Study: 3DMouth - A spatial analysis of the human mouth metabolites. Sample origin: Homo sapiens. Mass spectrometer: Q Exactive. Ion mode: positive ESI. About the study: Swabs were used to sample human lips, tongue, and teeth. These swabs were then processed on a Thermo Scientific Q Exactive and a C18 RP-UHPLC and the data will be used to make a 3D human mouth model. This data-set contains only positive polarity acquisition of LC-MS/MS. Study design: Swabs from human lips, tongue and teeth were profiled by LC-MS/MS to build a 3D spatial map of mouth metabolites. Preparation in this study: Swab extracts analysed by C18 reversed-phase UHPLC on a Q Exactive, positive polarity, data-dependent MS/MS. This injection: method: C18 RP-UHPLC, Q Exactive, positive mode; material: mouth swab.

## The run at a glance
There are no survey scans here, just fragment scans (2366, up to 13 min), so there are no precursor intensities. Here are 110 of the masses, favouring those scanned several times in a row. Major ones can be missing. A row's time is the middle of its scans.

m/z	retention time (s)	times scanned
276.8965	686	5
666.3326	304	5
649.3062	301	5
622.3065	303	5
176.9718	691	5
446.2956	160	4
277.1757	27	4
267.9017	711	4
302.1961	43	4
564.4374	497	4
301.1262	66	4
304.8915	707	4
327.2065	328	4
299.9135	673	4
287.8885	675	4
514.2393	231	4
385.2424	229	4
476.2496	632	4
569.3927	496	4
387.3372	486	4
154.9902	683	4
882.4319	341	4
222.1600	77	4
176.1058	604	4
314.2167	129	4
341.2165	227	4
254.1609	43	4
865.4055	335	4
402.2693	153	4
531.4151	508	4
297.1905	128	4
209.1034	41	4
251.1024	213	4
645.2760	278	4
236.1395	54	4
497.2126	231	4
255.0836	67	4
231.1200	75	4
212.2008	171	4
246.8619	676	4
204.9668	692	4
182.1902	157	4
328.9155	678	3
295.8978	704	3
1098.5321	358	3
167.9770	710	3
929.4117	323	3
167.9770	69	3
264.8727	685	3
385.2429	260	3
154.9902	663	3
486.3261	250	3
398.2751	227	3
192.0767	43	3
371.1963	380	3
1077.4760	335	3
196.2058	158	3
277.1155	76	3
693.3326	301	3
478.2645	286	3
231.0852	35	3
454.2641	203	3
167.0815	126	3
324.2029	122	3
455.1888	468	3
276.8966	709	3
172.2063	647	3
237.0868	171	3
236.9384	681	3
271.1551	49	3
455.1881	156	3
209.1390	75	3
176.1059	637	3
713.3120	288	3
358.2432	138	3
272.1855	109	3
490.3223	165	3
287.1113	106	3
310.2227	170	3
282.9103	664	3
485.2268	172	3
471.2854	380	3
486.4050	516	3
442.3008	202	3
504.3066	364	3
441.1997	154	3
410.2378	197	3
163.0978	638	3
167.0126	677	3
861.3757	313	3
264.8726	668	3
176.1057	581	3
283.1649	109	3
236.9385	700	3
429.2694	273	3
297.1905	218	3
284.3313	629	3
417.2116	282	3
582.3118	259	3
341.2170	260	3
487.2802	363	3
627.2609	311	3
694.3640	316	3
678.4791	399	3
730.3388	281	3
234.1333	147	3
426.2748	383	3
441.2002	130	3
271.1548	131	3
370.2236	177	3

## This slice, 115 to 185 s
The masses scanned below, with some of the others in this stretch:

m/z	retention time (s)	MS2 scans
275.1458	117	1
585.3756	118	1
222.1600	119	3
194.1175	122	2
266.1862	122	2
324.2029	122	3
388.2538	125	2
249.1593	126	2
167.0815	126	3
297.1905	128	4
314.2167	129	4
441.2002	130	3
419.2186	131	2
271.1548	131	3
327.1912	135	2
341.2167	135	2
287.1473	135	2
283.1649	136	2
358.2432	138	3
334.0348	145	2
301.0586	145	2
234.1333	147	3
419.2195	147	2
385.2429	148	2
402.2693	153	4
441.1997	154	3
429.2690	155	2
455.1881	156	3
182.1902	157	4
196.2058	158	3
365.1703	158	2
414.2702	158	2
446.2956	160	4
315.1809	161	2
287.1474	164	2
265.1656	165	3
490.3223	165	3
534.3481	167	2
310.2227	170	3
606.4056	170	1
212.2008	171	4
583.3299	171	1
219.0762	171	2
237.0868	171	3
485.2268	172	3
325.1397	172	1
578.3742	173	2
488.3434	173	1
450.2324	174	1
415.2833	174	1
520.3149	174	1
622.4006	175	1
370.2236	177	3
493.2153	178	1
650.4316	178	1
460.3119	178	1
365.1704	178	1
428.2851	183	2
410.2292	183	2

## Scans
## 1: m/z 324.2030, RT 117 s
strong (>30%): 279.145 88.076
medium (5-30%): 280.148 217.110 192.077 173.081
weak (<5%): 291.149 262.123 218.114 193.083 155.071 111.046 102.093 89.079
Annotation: Tentative composition C14H30NO7+. Another ion of the same compound would help confirm this. Confidence 0.72.
Fragment ions: 88.076 C4H10NO+; 279.145 C12H23O7+

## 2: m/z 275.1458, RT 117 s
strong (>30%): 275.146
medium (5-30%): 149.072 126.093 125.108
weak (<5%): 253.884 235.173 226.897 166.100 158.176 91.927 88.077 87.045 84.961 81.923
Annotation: Tentative composition C11H24NaO6+. Another ion of the same compound would help confirm this.

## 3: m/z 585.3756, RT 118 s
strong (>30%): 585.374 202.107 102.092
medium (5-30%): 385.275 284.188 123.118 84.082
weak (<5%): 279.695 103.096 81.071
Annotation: Tentative composition C30H53N2O9+. Confidence 0.69.
Possible structures for C30H52N2O9 [M+H]+ (probability): CC1(C)CC(OC(=O)CCC(=O)OC2CC(C)(C)N(CCOC(=O)CCC(=O)O)C(C)(C)C2)CC(C)(C)N1CCO (in silico): 10%; none of these: 90%
Fragment ions: 81.071 C6H9+; 84.082 C5H10N+; 102.092 C5H12NO+; 123.118 C9H15+; 202.107 C9H16NO4+; 284.188 C15H26NO4+; 385.275 C20H37N2O5+; 585.374 precursor

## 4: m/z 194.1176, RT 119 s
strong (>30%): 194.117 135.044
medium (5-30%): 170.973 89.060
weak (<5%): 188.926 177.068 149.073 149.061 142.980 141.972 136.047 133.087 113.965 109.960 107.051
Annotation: Composition C11H16NO2+; not identified further. Confidence 0.99.
Fragment ions: 107.051 C7H7O+; 135.044 C8H7O2+; 194.117 precursor

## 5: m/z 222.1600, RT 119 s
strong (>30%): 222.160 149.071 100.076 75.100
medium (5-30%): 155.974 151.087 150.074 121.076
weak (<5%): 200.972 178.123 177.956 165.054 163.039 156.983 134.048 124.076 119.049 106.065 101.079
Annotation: C12H20N3O+; most likely C12H19N3O as [M+H]+. No structure assigned. Confidence 0.99. Class: Benzene and substituted derivatives.
Possible structures for C12H19N3O [M+H]+ (probability): 3-(3-amino-4-methylphenyl)-1,1-diethylurea, CCN(CC)C(=O)Nc1ccc(C)c(N)c1: 12%; 3-(3-amino-2-methylphenyl)-1,1-diethylurea, CCN(CC)C(=O)Nc1cccc(N)c1C: 11%; 3-(5-amino-2-methylphenyl)-1,1-diethylurea, CCN(CC)C(=O)Nc1cc(N)ccc1C: 8%; none of these: 69%
Fragment ions: 100.076 C5H10NO+; 121.076 C7H9N2+; 124.076 C7H10NO+; 149.071 C8H9N2O+; 151.087 C8H11N2O+; 222.160 precursor

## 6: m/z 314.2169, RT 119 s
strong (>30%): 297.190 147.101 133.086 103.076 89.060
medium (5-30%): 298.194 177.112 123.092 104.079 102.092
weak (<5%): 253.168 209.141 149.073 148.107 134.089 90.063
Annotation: C13H32NO7+; most likely C13H28O7 as [M+NH4]+. No structure assigned. Confidence 1.00. Class: Organooxygen compounds.
Possible structures for C13H28O7 [M+NH4]+ (probability): hexaethylene glycol monomethyl ether, COCCOCCOCCOCCOCCOCCO: 50%; none of these: 50%
Fragment ions: 89.060 C4H9O2+; 103.076 C5H11O2+; 147.101 C7H15O3+; 297.190 C13H29O7+

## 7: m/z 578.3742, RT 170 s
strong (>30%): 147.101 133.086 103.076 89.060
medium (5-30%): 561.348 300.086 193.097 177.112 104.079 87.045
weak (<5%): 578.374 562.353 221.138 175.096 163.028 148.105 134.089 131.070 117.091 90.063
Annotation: Likely COCCOCCOCCOCCOCCOCCOCCOCCOCCOCCOCCOCCO (C25H52O13, [M+NH4]+). Confidence 0.70. Class: Organooxygen compounds.
Possible structures for C25H52O13 [M+NH4]+ (probability): COCCOCCOCCOCCOCCOCCOCCOCCOCCOCCOCCOCCO: 70%; none of these: 30%
Fragment ions: 87.045 C4H7O2+; 89.060 C4H9O2+; 103.076 C5H11O2+ from *CCOCCOC; 117.091 C6H13O2+; 147.101 C7H15O3+ from *CCOCCOCCOC; 177.112 C8H17O4+; 561.348 C25H53O13+; 578.374 precursor

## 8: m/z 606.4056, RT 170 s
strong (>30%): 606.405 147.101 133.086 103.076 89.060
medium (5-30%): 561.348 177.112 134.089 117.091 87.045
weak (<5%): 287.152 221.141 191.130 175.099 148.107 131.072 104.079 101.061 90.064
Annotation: C27H60NO13+; most likely C27H56O13 as [M+NH4]+. No structure assigned. Confidence 0.73. Class: Organooxygen compounds.
Possible structures for C27H56O13 [M+NH4]+ (probability): CCOCCOCCOCCOCCOCCOCCOCCOCCOCCOCCOCCOCCOC: 40%; CCCOCCOCCOCCOCCOCCOCCOCCOCCOCCOCCOCCOCCO: 6%; none of these: 54%
Fragment ions: 87.045 C4H7O2+; 89.060 C4H9O2+; 103.076 C5H11O2+; 117.091 C6H13O2+; 131.072 C6H11O3+; 147.101 C7H15O3+; 177.112 C8H17O4+; 561.348 C25H53O13+; 606.405 precursor

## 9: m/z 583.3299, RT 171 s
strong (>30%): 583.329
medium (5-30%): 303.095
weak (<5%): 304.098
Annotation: Comes out with scan 7, and together they fit one molecule, C25H52O13, as [M+NH4]+ there and [M+Na]+ here. [M+Na]+ of C25H52O13; best candidate, uncertain: COCCOCCOCCOCCOCCOCCOCCOCCOCCOCCOCCOCCO. Confidence 0.65. Class: Organooxygen compounds. Another ion of the same compound would help confirm this.
Fragment ions: 303.095 C9H19O11+; 583.329 precursor

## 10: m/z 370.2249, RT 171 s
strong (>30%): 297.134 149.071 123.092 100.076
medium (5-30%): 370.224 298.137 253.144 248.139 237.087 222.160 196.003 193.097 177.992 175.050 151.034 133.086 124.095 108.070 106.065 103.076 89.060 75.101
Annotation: C20H28N5O2+; most likely C20H27N5O2 as [M+H]+. No structure assigned. Confidence 0.88.
Fragment ions: 100.076 C5H10NO+; 103.076 C5H11O2+; 106.065 C7H8N+; 123.092 C7H11N2+; 149.071 C8H9N2O+; 175.050 C9H7N2O2+; 193.097 C10H13N2O2+; 222.160 C12H20N3O+; 248.139 C13H18N3O2+; 253.144 C15H17N4+; 297.134 C16H17N4O2+; 370.224 precursor

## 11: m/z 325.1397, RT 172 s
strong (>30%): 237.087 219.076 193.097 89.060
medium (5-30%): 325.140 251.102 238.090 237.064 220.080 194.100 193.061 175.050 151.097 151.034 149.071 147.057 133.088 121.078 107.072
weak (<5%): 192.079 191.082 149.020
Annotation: Losses from the precursor: C5H8O4 to 193.097. Fragments with one fitting formula: 89.060 C4H9O2+. Often a marker: 89.060 (polyethylene glycol unit); isomers are possible. Ranked ion formulas (unconfirmed): C15H21N2O6+ 0.17.

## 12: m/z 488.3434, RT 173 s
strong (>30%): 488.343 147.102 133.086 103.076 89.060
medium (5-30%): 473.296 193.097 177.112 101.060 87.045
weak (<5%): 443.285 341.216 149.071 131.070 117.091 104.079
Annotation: C22H50NO10+; most likely C22H46O10 as [M+NH4]+. No structure assigned. This scan alone may not settle the call. Confidence 0.76.
Possible structures for C22H46O10 [M+NH4]+ (probability): CCCOCCOCCOCCOCCOCCOCCOCCOCCOCCOC: 35%; COCCOCCOCCOCCOCCOCCOCCOCCOCCOC(C)C: 10%; none of these: 55%
Fragment ions: 87.045 C4H7O2+; 89.060 C4H9O2+; 101.060 C5H9O2+; 103.076 C5H11O2+; 147.102 C7H15O3+; 177.112 C8H17O4+; 341.216 C15H33O8+; 488.343 precursor

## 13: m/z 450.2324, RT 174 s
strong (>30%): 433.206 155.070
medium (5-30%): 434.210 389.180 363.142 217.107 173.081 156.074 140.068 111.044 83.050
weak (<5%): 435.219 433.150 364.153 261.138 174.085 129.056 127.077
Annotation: Likely 1,4,7,14,17,20-hexaoxacyclohexacosane-8,13,21,26-tetrone, O=C1CCCCC(=O)OCCOCCOC(=O)CCCCC(=O)OCCOCCO1 (C20H32O10, [M+NH4]+). Confidence 0.73. Class: Carboxylic acids and derivatives.
Possible structures for C20H32O10 [M+NH4]+ (probability): 1,4,7,14,17,20-hexaoxacyclohexacosane-8,13,21,26-tetrone, O=C1CCCCC(=O)OCCOCCOC(=O)CCCCC(=O)OCCOCCO1: 73%; none of these: 27%
Fragment ions: 83.050 C5H7O+; 111.044 C6H7O2+; 217.107 C10H17O5+; 389.180 C18H29O9+; 433.206 C20H33O10+

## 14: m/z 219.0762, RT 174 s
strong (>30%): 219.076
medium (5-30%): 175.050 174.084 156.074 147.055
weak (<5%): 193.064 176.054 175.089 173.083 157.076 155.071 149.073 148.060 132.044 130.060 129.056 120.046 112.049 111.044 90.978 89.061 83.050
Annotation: Tentative composition C11H11N2O3+. Confidence 0.81.
Fragment ions: 83.050 C5H7O+; 111.044 C6H7O2+; 120.046 C7H6NO+; 132.044 C8H6NO+; 147.055 C8H7N2O+; 149.073 C8H9N2O+; 175.050 C9H7N2O2+; 219.076 precursor

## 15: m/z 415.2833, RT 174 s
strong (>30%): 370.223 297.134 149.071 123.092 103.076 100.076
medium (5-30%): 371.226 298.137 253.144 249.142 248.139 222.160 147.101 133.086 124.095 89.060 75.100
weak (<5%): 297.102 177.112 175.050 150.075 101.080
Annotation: Losses from the precursor: C2H7N to 370.223. Fragments with one fitting formula: 89.060 C4H9O2+. Often a marker: 89.060 (polyethylene glycol unit); isomers are possible.

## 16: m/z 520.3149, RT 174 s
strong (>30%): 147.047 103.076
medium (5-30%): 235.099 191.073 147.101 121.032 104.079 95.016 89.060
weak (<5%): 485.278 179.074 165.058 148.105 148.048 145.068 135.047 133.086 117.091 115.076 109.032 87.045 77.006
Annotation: Tentative composition C22H50NO10S+. Confidence 0.85.
Fragment ions: 89.060 C4H9O2+; 95.016 C2H7O2S+; 103.076 C5H11O2+; 121.032 C4H9O2S+; 147.047 C6H11O2S+; 147.101 C7H15O3+; 165.058 C6H13O3S+; 191.073 C8H15O3S+

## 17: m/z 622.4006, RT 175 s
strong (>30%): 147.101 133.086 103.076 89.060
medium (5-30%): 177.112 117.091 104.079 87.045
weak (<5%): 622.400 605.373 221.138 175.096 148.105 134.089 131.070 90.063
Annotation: [M+NH4]+ of C27H56O14; best candidate, uncertain: COCCOCCOCCOCCOCCOCCOCCOCCOCCOCCOCCOCCOCCO. Confidence 0.65. Class: Organooxygen compounds.
Possible structures for C27H56O14 [M+NH4]+ (probability): COCCOCCOCCOCCOCCOCCOCCOCCOCCOCCOCCOCCOCCO: 65%; none of these: 35%
Fragment ions: 87.045 C4H7O2+; 89.060 C4H9O2+; 103.076 C5H11O2+; 117.091 C6H13O2+; 131.070 C6H11O3+; 147.101 C7H15O3+; 177.112 C8H17O4+; 622.400 precursor

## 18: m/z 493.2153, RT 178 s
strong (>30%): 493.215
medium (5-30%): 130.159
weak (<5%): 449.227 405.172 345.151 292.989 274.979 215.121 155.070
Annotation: C22H34N2NaO9+; most likely C22H34N2O9 as [M+Na]+. No structure assigned. Another ion of the same compound would help confirm this. Confidence 0.85.
Fragment ions: 130.159 C8H20N+; 292.989 C10H6NaO9+; 449.227 C21H34N2NaO7+; 493.215 precursor

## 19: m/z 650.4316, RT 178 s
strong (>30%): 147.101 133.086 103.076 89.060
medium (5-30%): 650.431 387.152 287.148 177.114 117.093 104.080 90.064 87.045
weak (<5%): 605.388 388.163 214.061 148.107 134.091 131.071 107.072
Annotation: C29H64NO14+; most likely C29H60O14 as [M+NH4]+. No structure assigned. Confidence 0.84. Class: Organooxygen compounds.
Fragment ions: 87.045 C4H7O2+; 89.060 C4H9O2+; 103.076 C5H11O2+; 117.093 C6H13O2+; 147.101 C7H15O3+; 287.148 C14H23O6+; 650.431 precursor

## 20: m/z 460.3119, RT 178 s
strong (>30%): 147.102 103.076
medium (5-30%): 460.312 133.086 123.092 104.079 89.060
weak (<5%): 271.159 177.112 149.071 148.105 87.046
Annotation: [M+NH4]+ of C20H42O10; best candidate, uncertain: COCCOCCOCCOCCOCCOCCOCCOCCOCCOC. Confidence 0.66. Class: Organooxygen compounds.
Possible structures for C20H42O10 [M+NH4]+ (probability): COCCOCCOCCOCCOCCOCCOCCOCCOCCOC: 66%; none of these: 34%
Fragment ions: 89.060 C4H9O2+; 103.076 C5H11O2+; 147.102 C7H15O3+; 460.312 precursor

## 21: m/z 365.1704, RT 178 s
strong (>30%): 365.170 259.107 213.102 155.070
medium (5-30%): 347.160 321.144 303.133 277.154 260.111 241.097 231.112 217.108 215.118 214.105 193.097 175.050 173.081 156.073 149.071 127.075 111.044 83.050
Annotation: C18H25N2O6+; most likely C18H24N2O6 as [M+H]+. No structure assigned. Confidence 0.89.
Fragment ions: 83.050 C5H7O+; 111.044 C6H7O2+; 127.075 C7H11O2+; 149.071 C8H9N2O+; 175.050 C9H7N2O2+; 193.097 C10H13N2O2+; 213.102 C13H13N2O+; 215.118 C13H15N2O+; 217.108 C10H17O5+; 231.112 C13H15N2O2+; 259.107 C14H15N2O3+; 277.154 C15H21N2O3+; 303.133 C16H19N2O4+; 321.144 C16H21N2O5+; 347.160 C18H23N2O5+; 365.170 precursor

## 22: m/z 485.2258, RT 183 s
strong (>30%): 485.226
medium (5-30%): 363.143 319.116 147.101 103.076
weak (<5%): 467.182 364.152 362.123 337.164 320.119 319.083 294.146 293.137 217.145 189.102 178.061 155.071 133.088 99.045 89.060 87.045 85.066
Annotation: C25H30N6NaO3+; most likely C25H30N6O3 as [M+Na]+. No structure assigned. Another ion of the same compound would help confirm this. Confidence 0.81.
Fragment ions: 85.066 C5H9O+; 87.045 C4H7O2+; 99.045 C5H7O2+; 103.076 C5H11O2+; 147.101 C7H15O3+; 485.226 precursor

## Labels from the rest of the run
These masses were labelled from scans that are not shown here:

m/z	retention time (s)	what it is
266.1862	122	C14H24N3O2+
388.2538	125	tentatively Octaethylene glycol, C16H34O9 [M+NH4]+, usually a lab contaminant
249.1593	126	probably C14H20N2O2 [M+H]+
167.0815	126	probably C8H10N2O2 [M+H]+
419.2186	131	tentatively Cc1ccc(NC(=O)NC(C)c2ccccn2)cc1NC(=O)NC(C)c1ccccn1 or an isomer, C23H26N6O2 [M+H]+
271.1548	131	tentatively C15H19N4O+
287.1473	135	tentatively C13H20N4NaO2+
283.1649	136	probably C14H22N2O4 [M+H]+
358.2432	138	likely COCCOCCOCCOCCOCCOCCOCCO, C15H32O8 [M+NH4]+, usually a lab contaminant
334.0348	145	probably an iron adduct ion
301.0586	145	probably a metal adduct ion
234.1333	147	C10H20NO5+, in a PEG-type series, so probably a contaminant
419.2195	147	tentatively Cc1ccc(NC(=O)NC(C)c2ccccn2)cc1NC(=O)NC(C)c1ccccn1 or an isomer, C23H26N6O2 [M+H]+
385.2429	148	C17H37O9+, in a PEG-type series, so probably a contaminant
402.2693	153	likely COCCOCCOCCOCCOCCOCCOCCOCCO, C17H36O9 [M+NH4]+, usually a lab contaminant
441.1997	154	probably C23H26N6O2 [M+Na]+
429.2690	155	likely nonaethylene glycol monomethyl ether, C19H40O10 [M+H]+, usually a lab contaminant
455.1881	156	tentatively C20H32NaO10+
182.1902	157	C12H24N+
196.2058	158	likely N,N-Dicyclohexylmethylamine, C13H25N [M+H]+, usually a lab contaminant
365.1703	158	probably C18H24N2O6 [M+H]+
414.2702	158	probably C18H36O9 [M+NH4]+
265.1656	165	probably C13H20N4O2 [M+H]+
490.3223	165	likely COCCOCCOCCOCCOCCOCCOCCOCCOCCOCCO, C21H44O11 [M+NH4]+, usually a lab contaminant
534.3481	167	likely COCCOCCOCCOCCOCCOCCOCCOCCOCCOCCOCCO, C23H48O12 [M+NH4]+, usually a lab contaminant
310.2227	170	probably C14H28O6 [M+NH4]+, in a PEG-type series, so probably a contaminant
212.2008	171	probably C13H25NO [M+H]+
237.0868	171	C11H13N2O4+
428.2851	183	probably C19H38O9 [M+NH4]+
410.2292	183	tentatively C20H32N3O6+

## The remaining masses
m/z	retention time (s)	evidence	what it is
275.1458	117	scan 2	tentatively C11H24NaO6+
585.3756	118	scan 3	tentatively C30H53N2O9+
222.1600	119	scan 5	probably C12H19N3O [M+H]+
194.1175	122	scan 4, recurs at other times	C11H16NO2+ (perhaps background, or a peak's tail)
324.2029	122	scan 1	tentatively C14H30NO7+
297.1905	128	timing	probably [M+H]+ of the molecule that gives 314.2167 (C13H28O7), in a PEG-type series, so probably a contaminant
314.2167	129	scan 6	probably C13H28O7 [M+NH4]+, in a PEG-type series, so probably a contaminant
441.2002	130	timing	probably [M+Na]+ of the molecule that gives 419.2186 (C23H26N6O2)
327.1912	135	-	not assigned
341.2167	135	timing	probably [M+H]+ of the molecule that gives 358.2432 (likely COCCOCCOCCOCCOCCOCCOCCO), usually a lab contaminant
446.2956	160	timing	probably [M+NH4]+ of the molecule that gives 429.2690 (likely nonaethylene glycol monomethyl ether), usually a lab contaminant
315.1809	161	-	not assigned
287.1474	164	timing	probably [M+Na]+ of the molecule that gives 265.1656 (C13H20N4O2)
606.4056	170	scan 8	probably C27H56O13 [M+NH4]+, in a PEG-type series, so probably a contaminant
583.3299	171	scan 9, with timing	probably [M+Na]+ of the molecule that gives 578.3742 (likely COCCOCCOCCOCCOCCOCCOCCOCCOCCOCCOCCOCCO), usually a lab contaminant
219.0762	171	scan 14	tentatively C11H11N2O3+
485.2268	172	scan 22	probably C25H30N6O3 [M+Na]+
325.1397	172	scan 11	not assigned
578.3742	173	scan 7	likely COCCOCCOCCOCCOCCOCCOCCOCCOCCOCCOCCOCCO, C25H52O13 [M+NH4]+, usually a lab contaminant
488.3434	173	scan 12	probably C22H46O10 [M+NH4]+
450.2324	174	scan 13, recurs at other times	likely 1,4,7,14,17,20-hexaoxacyclohexacosane-8,13,21,26-tetrone, C20H32O10 [M+NH4]+, usually a lab contaminant (perhaps background, or a peak's tail)
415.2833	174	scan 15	not assigned
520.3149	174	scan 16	tentatively C22H50NO10S+
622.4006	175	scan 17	tentatively COCCOCCOCCOCCOCCOCCOCCOCCOCCOCCOCCOCCOCCO, C27H56O14 [M+NH4]+, usually a lab contaminant
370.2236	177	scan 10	probably C20H27N5O2 [M+H]+
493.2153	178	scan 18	probably C22H34N2O9 [M+Na]+
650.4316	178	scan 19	probably C29H60O14 [M+NH4]+, in a PEG-type series, so probably a contaminant
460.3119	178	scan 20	tentatively COCCOCCOCCOCCOCCOCCOCCOCCOCCOC, C20H42O10 [M+NH4]+, usually a lab contaminant
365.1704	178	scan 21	probably C18H24N2O6 [M+H]+

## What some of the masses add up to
- At 129 s, 2 masses probably come from one molecule, C13H28O7, in a PEG-type series, so probably a contaminant: 314.2167 [M+NH4]+ and 297.1905 [M+H]+.
- At 131 s, 2 masses probably come from one molecule, tentatively Cc1ccc(NC(=O)NC(C)c2ccccn2)cc1NC(=O)NC(C)c1ccccn1 or an isomer (C23H26N6O2): 419.2186 [M+H]+ and 441.2002 [M+Na]+.
- At 138 s, 2 masses probably come from one molecule, likely COCCOCCOCCOCCOCCOCCOCCO (C15H32O8), usually a lab contaminant: 358.2432 [M+NH4]+ and 341.2167 [M+H]+.
- At 155 s, 2 masses probably come from one molecule, likely nonaethylene glycol monomethyl ether (C19H40O10), usually a lab contaminant: 429.2690 [M+H]+ and 446.2956 [M+NH4]+.
- At 165 s, 2 masses probably come from one molecule, C13H20N4O2: 265.1656 [M+H]+ and 287.1474 [M+Na]+.
- At 173 s, 2 masses probably come from one molecule, likely COCCOCCOCCOCCOCCOCCOCCOCCOCCOCCOCCOCCO (C25H52O13), usually a lab contaminant: 578.3742 [M+NH4]+ and 583.3299 [M+Na]+.